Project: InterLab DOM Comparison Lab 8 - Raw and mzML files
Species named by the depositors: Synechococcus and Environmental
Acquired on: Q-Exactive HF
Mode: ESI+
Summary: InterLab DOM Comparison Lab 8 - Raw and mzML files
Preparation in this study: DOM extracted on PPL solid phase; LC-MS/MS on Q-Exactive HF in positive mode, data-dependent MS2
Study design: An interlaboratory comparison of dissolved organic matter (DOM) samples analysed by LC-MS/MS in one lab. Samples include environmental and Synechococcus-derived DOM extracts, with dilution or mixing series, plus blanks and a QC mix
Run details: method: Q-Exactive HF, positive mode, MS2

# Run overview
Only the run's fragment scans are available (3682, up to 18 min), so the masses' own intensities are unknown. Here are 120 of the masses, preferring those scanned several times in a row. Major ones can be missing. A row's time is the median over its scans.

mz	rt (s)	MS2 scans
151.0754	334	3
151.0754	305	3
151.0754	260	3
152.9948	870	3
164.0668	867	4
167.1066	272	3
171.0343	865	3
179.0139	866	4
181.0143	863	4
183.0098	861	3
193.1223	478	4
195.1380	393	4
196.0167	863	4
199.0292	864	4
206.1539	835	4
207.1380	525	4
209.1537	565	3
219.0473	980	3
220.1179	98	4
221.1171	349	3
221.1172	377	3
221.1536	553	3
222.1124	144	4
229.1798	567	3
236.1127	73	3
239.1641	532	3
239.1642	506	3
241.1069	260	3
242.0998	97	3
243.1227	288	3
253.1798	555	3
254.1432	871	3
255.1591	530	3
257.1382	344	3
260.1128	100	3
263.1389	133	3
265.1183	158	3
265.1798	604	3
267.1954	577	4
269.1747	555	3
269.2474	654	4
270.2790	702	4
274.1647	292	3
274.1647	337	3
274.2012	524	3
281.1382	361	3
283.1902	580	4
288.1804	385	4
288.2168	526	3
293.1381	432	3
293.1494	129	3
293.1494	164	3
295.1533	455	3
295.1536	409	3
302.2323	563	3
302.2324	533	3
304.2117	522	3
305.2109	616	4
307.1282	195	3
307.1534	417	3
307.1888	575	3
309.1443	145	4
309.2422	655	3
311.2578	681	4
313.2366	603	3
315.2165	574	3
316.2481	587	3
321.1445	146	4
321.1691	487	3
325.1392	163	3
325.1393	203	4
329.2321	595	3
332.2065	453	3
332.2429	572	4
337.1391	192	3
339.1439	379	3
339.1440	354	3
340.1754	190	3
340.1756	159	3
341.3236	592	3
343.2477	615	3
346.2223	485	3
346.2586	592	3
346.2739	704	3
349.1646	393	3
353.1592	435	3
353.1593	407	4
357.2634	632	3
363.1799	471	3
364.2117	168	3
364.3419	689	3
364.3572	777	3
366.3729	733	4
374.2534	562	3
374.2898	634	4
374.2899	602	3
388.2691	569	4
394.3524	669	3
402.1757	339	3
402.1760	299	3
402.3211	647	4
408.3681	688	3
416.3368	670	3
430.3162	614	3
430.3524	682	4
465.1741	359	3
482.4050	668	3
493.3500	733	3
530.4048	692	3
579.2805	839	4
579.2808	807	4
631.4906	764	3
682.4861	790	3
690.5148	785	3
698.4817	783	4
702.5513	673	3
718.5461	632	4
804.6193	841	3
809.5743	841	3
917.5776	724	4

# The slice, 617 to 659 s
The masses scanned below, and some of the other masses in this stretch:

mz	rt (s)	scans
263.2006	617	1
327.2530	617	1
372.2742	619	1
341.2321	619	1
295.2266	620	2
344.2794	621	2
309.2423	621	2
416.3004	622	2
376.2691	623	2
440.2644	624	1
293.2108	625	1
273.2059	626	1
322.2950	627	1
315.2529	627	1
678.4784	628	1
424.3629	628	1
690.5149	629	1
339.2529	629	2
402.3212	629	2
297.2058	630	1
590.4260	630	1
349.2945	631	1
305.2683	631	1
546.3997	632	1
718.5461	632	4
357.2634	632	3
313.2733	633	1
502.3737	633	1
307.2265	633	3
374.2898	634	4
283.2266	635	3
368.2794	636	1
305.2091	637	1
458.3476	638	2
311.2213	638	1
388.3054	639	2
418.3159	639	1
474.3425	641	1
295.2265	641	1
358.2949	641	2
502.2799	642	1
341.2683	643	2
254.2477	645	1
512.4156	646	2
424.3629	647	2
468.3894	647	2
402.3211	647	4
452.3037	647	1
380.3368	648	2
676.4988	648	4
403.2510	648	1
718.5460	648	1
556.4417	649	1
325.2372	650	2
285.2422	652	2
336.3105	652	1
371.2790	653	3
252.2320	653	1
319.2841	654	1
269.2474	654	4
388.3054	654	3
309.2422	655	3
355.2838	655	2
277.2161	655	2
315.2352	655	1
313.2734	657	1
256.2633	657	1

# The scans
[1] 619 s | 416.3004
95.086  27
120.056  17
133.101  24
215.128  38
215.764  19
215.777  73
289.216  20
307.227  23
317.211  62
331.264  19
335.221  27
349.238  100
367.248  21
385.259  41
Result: Assigned ions: 385.259 C21H37O6+, 349.238 C21H33O4+, 317.211 C20H29O3+, 215.128 C11H19O4+, 133.101 C10H13+, 95.086 C7H11+. C22H42NO6+; most likely C22H38O6 as [M+NH4]+. No structure assigned. Confidence 0.87.

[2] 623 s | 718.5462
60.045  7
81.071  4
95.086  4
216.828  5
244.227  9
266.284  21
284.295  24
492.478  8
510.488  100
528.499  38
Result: C39H76NO10+; most likely C39H75NO10 as [M+H]+. No structure assigned. Confidence 0.93. Class: Sphingolipids.
Structure candidates for C39H75NO10 [M+H]+, most likely first: CCCCCCCCCCCCCCCC(O)C(COC1OC(C(=O)OC)C(O)C(O)C1O)NC(=O)C(O)CCCCCCCCCCCC 0.16 | not listed 0.84

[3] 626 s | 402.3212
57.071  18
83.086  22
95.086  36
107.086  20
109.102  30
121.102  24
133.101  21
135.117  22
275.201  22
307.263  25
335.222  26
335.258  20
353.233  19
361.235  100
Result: Fragments: 307.263 C20H35O2+, 121.102 C9H13+, 109.102 C8H13+, 95.086 C7H11+. Tentative composition C22H44NO5+. Confidence 0.75.

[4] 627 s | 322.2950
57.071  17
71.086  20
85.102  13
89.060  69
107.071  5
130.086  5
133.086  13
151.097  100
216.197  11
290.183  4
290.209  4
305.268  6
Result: Likely 2-[2-(2-undecoxyethoxy)ethoxy]ethanol, CCCCCCCCCCCOCCOCCOCCO or a close isomer (C17H36O4, [M+NH4]+). Confidence 0.72. Class: Organooxygen compounds.

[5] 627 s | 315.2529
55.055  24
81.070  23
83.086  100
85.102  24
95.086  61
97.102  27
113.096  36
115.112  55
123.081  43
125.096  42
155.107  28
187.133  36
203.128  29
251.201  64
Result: C18H35O4+; most likely C18H34O4 as [M+H]+. No structure assigned. Confidence 0.88.

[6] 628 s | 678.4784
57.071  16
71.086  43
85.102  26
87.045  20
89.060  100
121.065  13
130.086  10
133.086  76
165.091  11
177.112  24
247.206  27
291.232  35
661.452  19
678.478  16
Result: Tentatively CCCCCCCCCc1ccc(OCCOCCOCCOCCOCCOCCOCCOCCOCCOCCO)cc1 or a related isomer (C35H64O11, [M+NH4]+). Confidence 0.52.
Structure candidates for C35H64O11 [M+NH4]+, most likely first: CCCCCCCCCc1ccc(OCCOCCOCCOCCOCCOCCOCCOCCOCCOCCO)cc1 0.17 | CCCCCCC(C)(C)c1ccc(OCCOCCOCCOCCOCCOCCOCCOCCOCCOCCO)cc1 0.14 | CC(C)CC(C)CC(C)c1ccc(OCCOCCOCCOCCOCCOCCOCCOCCOCCOCCO)cc1 0.06 | not listed 0.63

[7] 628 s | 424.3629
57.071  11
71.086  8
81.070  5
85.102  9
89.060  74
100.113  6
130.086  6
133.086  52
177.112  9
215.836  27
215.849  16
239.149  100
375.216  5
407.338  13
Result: Peaks explained: 407.338 C22H47O6+, 239.149 C10H23O6+, 85.102 C6H13+, 81.070 C6H9+, 71.086 C5H11+, 57.071 C4H9+. Tentatively Laureth-5, CCCCCCCCCCCCOCCOCCOCCOCCOCCO or a related isomer (C22H46O6, [M+NH4]+). Confidence 0.67. Class: Organooxygen compounds.

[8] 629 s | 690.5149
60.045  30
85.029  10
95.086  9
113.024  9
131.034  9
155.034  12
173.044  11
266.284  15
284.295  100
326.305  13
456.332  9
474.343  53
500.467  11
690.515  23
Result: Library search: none. No formula scored well. Fragments with one fitting formula: 131.034 C5H7O4+, 113.024 C5H5O3+, 95.086 C7H11+, 85.029 C4H5O2+.

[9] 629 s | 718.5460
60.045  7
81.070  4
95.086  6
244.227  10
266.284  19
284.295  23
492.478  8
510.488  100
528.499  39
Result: Fragment formulas: 528.499 C32H66NO4+, 510.488 C32H64NO3+, 284.295 C18H38NO+. C39H76NO10+; most likely C39H75NO10 as [M+H]+. No structure assigned. Confidence 0.93. Class: Sphingolipids.
Structure candidates for C39H75NO10 [M+H]+, most likely first: CCCCCCCCCCCCCCCC(O)C(COC1OC(C(=O)OC)C(O)C(O)C1O)NC(=O)C(O)CCCCCCCCCCCC 0.16 | not listed 0.84

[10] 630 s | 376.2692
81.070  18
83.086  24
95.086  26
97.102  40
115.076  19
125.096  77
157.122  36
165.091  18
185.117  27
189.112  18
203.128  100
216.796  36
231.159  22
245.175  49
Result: C19H38NO6+; most likely C19H34O6 as [M+NH4]+. No structure assigned. Confidence 0.89.

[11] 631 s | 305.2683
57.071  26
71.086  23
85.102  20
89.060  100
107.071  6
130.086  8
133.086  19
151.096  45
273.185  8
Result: Elutes with scan 4, and together they fit one molecule, C17H36O4, as [M+NH4]+ there and [M+H]+ here. Tentatively 2-[2-(2-undecoxyethoxy)ethoxy]ethanol, CCCCCCCCCCCOCCOCCOCCO or a related isomer (C17H36O4, [M+H]+). Confidence 0.70. Class: Organooxygen compounds.

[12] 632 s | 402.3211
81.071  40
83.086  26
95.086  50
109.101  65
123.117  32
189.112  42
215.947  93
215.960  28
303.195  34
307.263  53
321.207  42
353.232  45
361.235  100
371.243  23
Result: Fragment formulas: 307.263 C20H35O2+, 109.101 C8H13+. Tentative composition C22H44NO5+. Confidence 0.75.

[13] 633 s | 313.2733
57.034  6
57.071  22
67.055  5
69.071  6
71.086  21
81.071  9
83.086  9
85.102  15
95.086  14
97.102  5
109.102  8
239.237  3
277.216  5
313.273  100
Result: Tentatively the lipid MG 16:0 (C19H38O4, [M+H-H2O]+). Confidence 0.58.

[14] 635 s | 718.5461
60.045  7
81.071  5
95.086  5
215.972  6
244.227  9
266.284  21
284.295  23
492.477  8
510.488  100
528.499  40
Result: C39H76NO10+; most likely C39H75NO10 as [M+H]+. No structure assigned. Confidence 0.93. Class: Sphingolipids.
Structure candidates for C39H75NO10 [M+H]+, most likely first: CCCCCCCCCCCCCCCC(O)C(COC1OC(C(=O)OC)C(O)C(O)C1O)NC(=O)C(O)CCCCCCCCCCCC 0.16 | not listed 0.84

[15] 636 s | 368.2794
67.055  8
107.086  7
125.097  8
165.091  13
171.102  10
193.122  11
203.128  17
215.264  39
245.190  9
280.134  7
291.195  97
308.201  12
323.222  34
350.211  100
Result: Assigned product ions: 323.222 C19H31O4+, 291.195 C18H27O3+. C21H38NO4+; most likely C21H34O4 as [M+NH4]+. No structure assigned. Confidence 0.87.

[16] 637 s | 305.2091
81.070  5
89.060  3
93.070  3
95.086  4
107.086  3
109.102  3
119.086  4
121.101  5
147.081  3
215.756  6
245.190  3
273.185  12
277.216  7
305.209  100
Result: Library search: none. No formula scored well. Losses from the precursor: C2H4O2 to 245.190. Fragments with one fitting formula: 121.101 C9H13+, 109.102 C8H13+, 95.086 C7H11+, 89.060 C4H9O2+, 81.070 C6H9+.

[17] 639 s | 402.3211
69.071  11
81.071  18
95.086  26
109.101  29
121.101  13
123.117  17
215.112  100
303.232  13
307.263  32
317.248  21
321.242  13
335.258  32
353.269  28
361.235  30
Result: Assigned ions: 353.269 C21H37O4+, 335.258 C21H35O3+, 307.263 C20H35O2+, 109.101 C8H13+. C22H44NO5+; most likely C22H40O5 as [M+NH4]+. No structure assigned. Confidence 0.81.

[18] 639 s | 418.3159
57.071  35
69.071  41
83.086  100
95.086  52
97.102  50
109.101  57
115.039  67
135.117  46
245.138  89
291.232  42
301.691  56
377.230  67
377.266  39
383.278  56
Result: Assigned ions: 245.138 C12H21O5+, 115.039 C5H7O3+, 83.086 C6H11+. C22H44NO6+; most likely C22H40O6 as [M+NH4]+. No structure assigned. Confidence 0.86.

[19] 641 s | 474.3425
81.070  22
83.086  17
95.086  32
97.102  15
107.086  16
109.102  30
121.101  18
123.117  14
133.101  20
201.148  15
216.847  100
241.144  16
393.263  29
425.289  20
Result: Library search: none. No formula scored well. Fragments with one fitting formula: 133.101 C10H13+, 121.101 C9H13+, 109.102 C8H13+, 95.086 C7H11+, 81.070 C6H9+.

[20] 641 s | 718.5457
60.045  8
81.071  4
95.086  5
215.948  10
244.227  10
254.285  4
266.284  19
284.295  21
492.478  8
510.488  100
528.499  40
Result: C39H76NO10+; most likely C39H75NO10 as [M+H]+. No structure assigned. Confidence 0.93. Class: Sphingolipids.
Structure candidates for C39H75NO10 [M+H]+, most likely first: CCCCCCCCCCCCCCCC(O)C(COC1OC(C(=O)OC)C(O)C(O)C1O)NC(=O)C(O)CCCCCCCCCCCC 0.16 | not listed 0.84

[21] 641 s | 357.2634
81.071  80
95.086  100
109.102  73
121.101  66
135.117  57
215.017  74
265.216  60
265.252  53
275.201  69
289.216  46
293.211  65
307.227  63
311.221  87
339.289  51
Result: Tentative composition C20H37O5+. Another ion of the same compound would help confirm this. Confidence 0.90.

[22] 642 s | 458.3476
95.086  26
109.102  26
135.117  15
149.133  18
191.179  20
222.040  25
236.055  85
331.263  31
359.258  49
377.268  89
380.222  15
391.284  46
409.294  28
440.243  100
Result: C25H48NO6+; most likely C25H44O6 as [M+NH4]+. No structure assigned. Confidence 0.75.

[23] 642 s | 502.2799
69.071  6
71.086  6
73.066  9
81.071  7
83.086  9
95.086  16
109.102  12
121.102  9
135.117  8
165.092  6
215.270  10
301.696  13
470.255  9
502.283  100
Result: Tentative composition C28H40NO7+. A better scan would help confirm this. Confidence 0.75.

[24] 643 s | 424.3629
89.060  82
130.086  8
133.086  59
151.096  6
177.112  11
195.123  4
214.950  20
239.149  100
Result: Assigned product ions: 239.149 C10H23O6+, 195.123 C8H19O5+, 151.096 C6H15O4+. Likely Laureth-5, CCCCCCCCCCCCOCCOCCOCCOCCOCCO or a close isomer (C22H46O6, [M+NH4]+). Confidence 0.76. Class: Organooxygen compounds.
Structure candidates for C22H46O6 [M+NH4]+, most likely first: Laureth-5, CCCCCCCCCCCCOCCOCCOCCOCCOCCO 0.48 | CCCCCCCCCCC(C)OCCOCCOCCOCCOCCO 0.17 | CCCCCCCCCC(CC)OCCOCCOCCOCCOCCO 0.09 | CCCCCCCC(CCCC)OCCOCCOCCOCCOCCO 0.04 | not listed 0.22

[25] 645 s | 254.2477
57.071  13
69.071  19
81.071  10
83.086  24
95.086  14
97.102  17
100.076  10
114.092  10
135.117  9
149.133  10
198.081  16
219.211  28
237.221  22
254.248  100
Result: Assigned product ions: 219.211 C16H27+, 83.086 C6H11+. The ion is C16H32NO+. Confidence 0.99.

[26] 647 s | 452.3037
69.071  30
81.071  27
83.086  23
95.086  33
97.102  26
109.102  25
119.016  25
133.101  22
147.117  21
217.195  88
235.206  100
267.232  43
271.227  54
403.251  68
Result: C22H46NO6S+; most likely C22H42O6S as [M+NH4]+. No structure assigned. Confidence 0.88.

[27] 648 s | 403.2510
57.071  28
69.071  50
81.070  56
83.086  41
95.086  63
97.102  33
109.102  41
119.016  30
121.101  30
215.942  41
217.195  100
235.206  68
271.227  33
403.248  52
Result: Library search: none. Formula candidates: C21H39O5S+, score 0.24; C24H36ClN2O+, score 0.09. Fragments with one fitting formula: 109.102 C8H13+, 97.102 C7H13+, 95.086 C7H11+, 83.086 C6H11+, 81.070 C6H9+.

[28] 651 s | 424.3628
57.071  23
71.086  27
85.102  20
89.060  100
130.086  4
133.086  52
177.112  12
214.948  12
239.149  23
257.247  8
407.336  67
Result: Assigned product ions: 407.336 C22H47O6+, 239.149 C10H23O6+, 71.086 C5H11+, 57.071 C4H9+. Likely Laureth-5, CCCCCCCCCCCCOCCOCCOCCOCCOCCO or a close isomer (C22H46O6, [M+NH4]+). Confidence 0.74. Class: Organooxygen compounds.

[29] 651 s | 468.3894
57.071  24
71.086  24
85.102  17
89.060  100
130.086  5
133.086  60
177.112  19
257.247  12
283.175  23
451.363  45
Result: Tentatively Hexaethylene glycol monododecyl ether, CCCCCCCCCCCCOCCOCCOCCOCCOCCOCCO or a related isomer (C24H50O7, [M+NH4]+). Confidence 0.57. Class: Organooxygen compounds.

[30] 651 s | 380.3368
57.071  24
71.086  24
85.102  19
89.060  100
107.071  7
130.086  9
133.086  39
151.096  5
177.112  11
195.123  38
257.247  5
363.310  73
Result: Peaks explained: 363.310 C20H43O5+, 195.123 C8H19O5+, 107.071 C4H11O3+, 85.102 C6H13+, 71.086 C5H11+, 57.071 C4H9+. Likely 3,6,9,12-Tetraoxatetracosan-1-ol, CCCCCCCCCCCCOCCOCCOCCOCCO or a close isomer (C20H42O5, [M+NH4]+). Confidence 0.81. Class: Organooxygen compounds.

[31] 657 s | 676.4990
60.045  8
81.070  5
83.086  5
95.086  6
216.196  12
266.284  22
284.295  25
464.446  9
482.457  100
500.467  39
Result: Assigned product ions: 500.467 C30H62NO4+, 482.457 C30H60NO3+, 284.295 C18H38NO+. C36H70NO10+; most likely C36H69NO10 as [M+H]+. No structure assigned. Confidence 0.96.
Structure candidates for C36H69NO10 [M+H]+, most likely first: CCCCCCCCCCCCCCCC(O)C(COC1OC(C(=O)O)C(O)C(O)C1O)NC(=O)C(O)CCCCCCCCCC (in silico) 0.19 | not listed 0.81

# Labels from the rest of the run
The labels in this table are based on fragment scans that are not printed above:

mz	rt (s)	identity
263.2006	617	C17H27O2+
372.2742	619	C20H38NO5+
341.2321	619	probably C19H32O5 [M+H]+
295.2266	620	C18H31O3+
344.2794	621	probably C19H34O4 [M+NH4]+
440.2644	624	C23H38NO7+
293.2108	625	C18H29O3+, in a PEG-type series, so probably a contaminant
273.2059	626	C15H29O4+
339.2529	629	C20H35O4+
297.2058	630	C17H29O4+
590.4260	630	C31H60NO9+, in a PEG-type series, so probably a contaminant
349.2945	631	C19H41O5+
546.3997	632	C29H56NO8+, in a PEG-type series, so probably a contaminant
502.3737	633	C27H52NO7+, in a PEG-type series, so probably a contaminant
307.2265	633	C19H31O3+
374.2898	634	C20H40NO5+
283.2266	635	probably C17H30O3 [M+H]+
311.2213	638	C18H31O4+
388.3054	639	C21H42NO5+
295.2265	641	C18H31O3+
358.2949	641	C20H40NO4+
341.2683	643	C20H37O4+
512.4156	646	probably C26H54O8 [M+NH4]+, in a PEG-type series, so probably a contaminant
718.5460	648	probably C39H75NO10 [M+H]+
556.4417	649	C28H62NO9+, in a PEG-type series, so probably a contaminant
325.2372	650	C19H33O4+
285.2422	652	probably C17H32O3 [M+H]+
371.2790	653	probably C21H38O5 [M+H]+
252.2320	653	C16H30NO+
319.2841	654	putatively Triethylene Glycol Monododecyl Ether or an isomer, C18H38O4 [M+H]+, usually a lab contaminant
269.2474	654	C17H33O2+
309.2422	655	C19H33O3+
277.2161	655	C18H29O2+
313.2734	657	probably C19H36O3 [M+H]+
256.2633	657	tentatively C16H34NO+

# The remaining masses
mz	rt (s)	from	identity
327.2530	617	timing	probably [M+H]+ of the molecule that gives 344.2794 (C19H34O4)
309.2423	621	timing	probably [M+H-H2O]+ of the molecule that gives 344.2794 (C19H34O4)
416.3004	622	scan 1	probably C22H38O6 [M+NH4]+
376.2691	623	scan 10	probably C19H34O6 [M+NH4]+
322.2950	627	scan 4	likely 2-[2-(2-undecoxyethoxy)ethoxy]ethanol or an isomer, C17H36O4 [M+NH4]+, usually a lab contaminant
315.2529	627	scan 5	probably C18H34O4 [M+H]+
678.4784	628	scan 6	tentatively CCCCCCCCCc1ccc(OCCOCCOCCOCCOCCOCCOCCOCCOCCOCCO)cc1 or an isomer, C35H64O11 [M+NH4]+, usually a lab contaminant
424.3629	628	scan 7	tentatively Laureth-5 or an isomer, C22H46O6 [M+NH4]+, usually a lab contaminant
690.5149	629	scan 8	unknown
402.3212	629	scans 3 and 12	tentatively C22H44NO5+
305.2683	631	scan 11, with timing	probably [M+H]+ of the molecule that gives 322.2950 (likely 2-[2-(2-undecoxyethoxy)ethoxy]ethanol or an isomer), usually a lab contaminant
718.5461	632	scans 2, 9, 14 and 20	probably C39H75NO10 [M+H]+
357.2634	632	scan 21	tentatively C20H37O5+
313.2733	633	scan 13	tentatively MG 16:0, C19H38O4 [M+H-H2O]+
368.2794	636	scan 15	probably C21H34O4 [M+NH4]+
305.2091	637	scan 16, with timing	probably [M+Na]+ of the molecule that gives 283.2266 (C17H30O3)
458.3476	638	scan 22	probably C25H44O6 [M+NH4]+, in a PEG-type series, so probably a contaminant
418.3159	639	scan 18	probably C22H40O6 [M+NH4]+
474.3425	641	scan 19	unknown
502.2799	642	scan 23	tentatively C28H40NO7+
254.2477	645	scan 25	C16H32NO+
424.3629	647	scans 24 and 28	likely Laureth-5 or an isomer, C22H46O6 [M+NH4]+, usually a lab contaminant
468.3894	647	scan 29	tentatively Hexaethylene glycol monododecyl ether or an isomer, C24H50O7 [M+NH4]+, usually a lab contaminant
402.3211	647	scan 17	probably C22H40O5 [M+NH4]+
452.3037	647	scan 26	probably C22H42O6S [M+NH4]+
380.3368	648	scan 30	likely 3,6,9,12-Tetraoxatetracosan-1-ol or an isomer, C20H42O5 [M+NH4]+, usually a lab contaminant
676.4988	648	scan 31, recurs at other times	probably C36H69NO10 [M+H]+ (perhaps background, or a peak's tail)
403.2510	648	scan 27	unknown
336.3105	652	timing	probably [M+NH4]+ of the molecule that gives 319.2841 (putatively Triethylene Glycol Monododecyl Ether or an isomer), usually a lab contaminant
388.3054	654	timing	probably [M+NH4]+ of the molecule that gives 371.2790 (C21H38O5)
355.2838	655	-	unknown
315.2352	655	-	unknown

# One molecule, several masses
- At 621 s, 3 masses probably come from one molecule, C19H34O4: 344.2794 [M+NH4]+, 327.2530 [M+H]+ and 309.2423 [M+H-H2O]+.
- At 627 s, 2 masses probably come from one molecule, likely 2-[2-(2-undecoxyethoxy)ethoxy]ethanol or an isomer (C17H36O4), usually a lab contaminant: 322.2950 [M+NH4]+ and 305.2683 [M+H]+.
- At 635 s, 2 masses probably come from one molecule, C17H30O3: 283.2266 [M+H]+ and 305.2091 [M+Na]+.
- At 653 s, 2 masses probably come from one molecule, C21H38O5: 371.2790 [M+H]+ and 388.3054 [M+NH4]+.
- At 654 s, 2 masses probably come from one molecule, putatively Triethylene Glycol Monododecyl Ether or an isomer (C18H38O4), usually a lab contaminant: 319.2841 [M+H]+ and 336.3105 [M+NH4]+.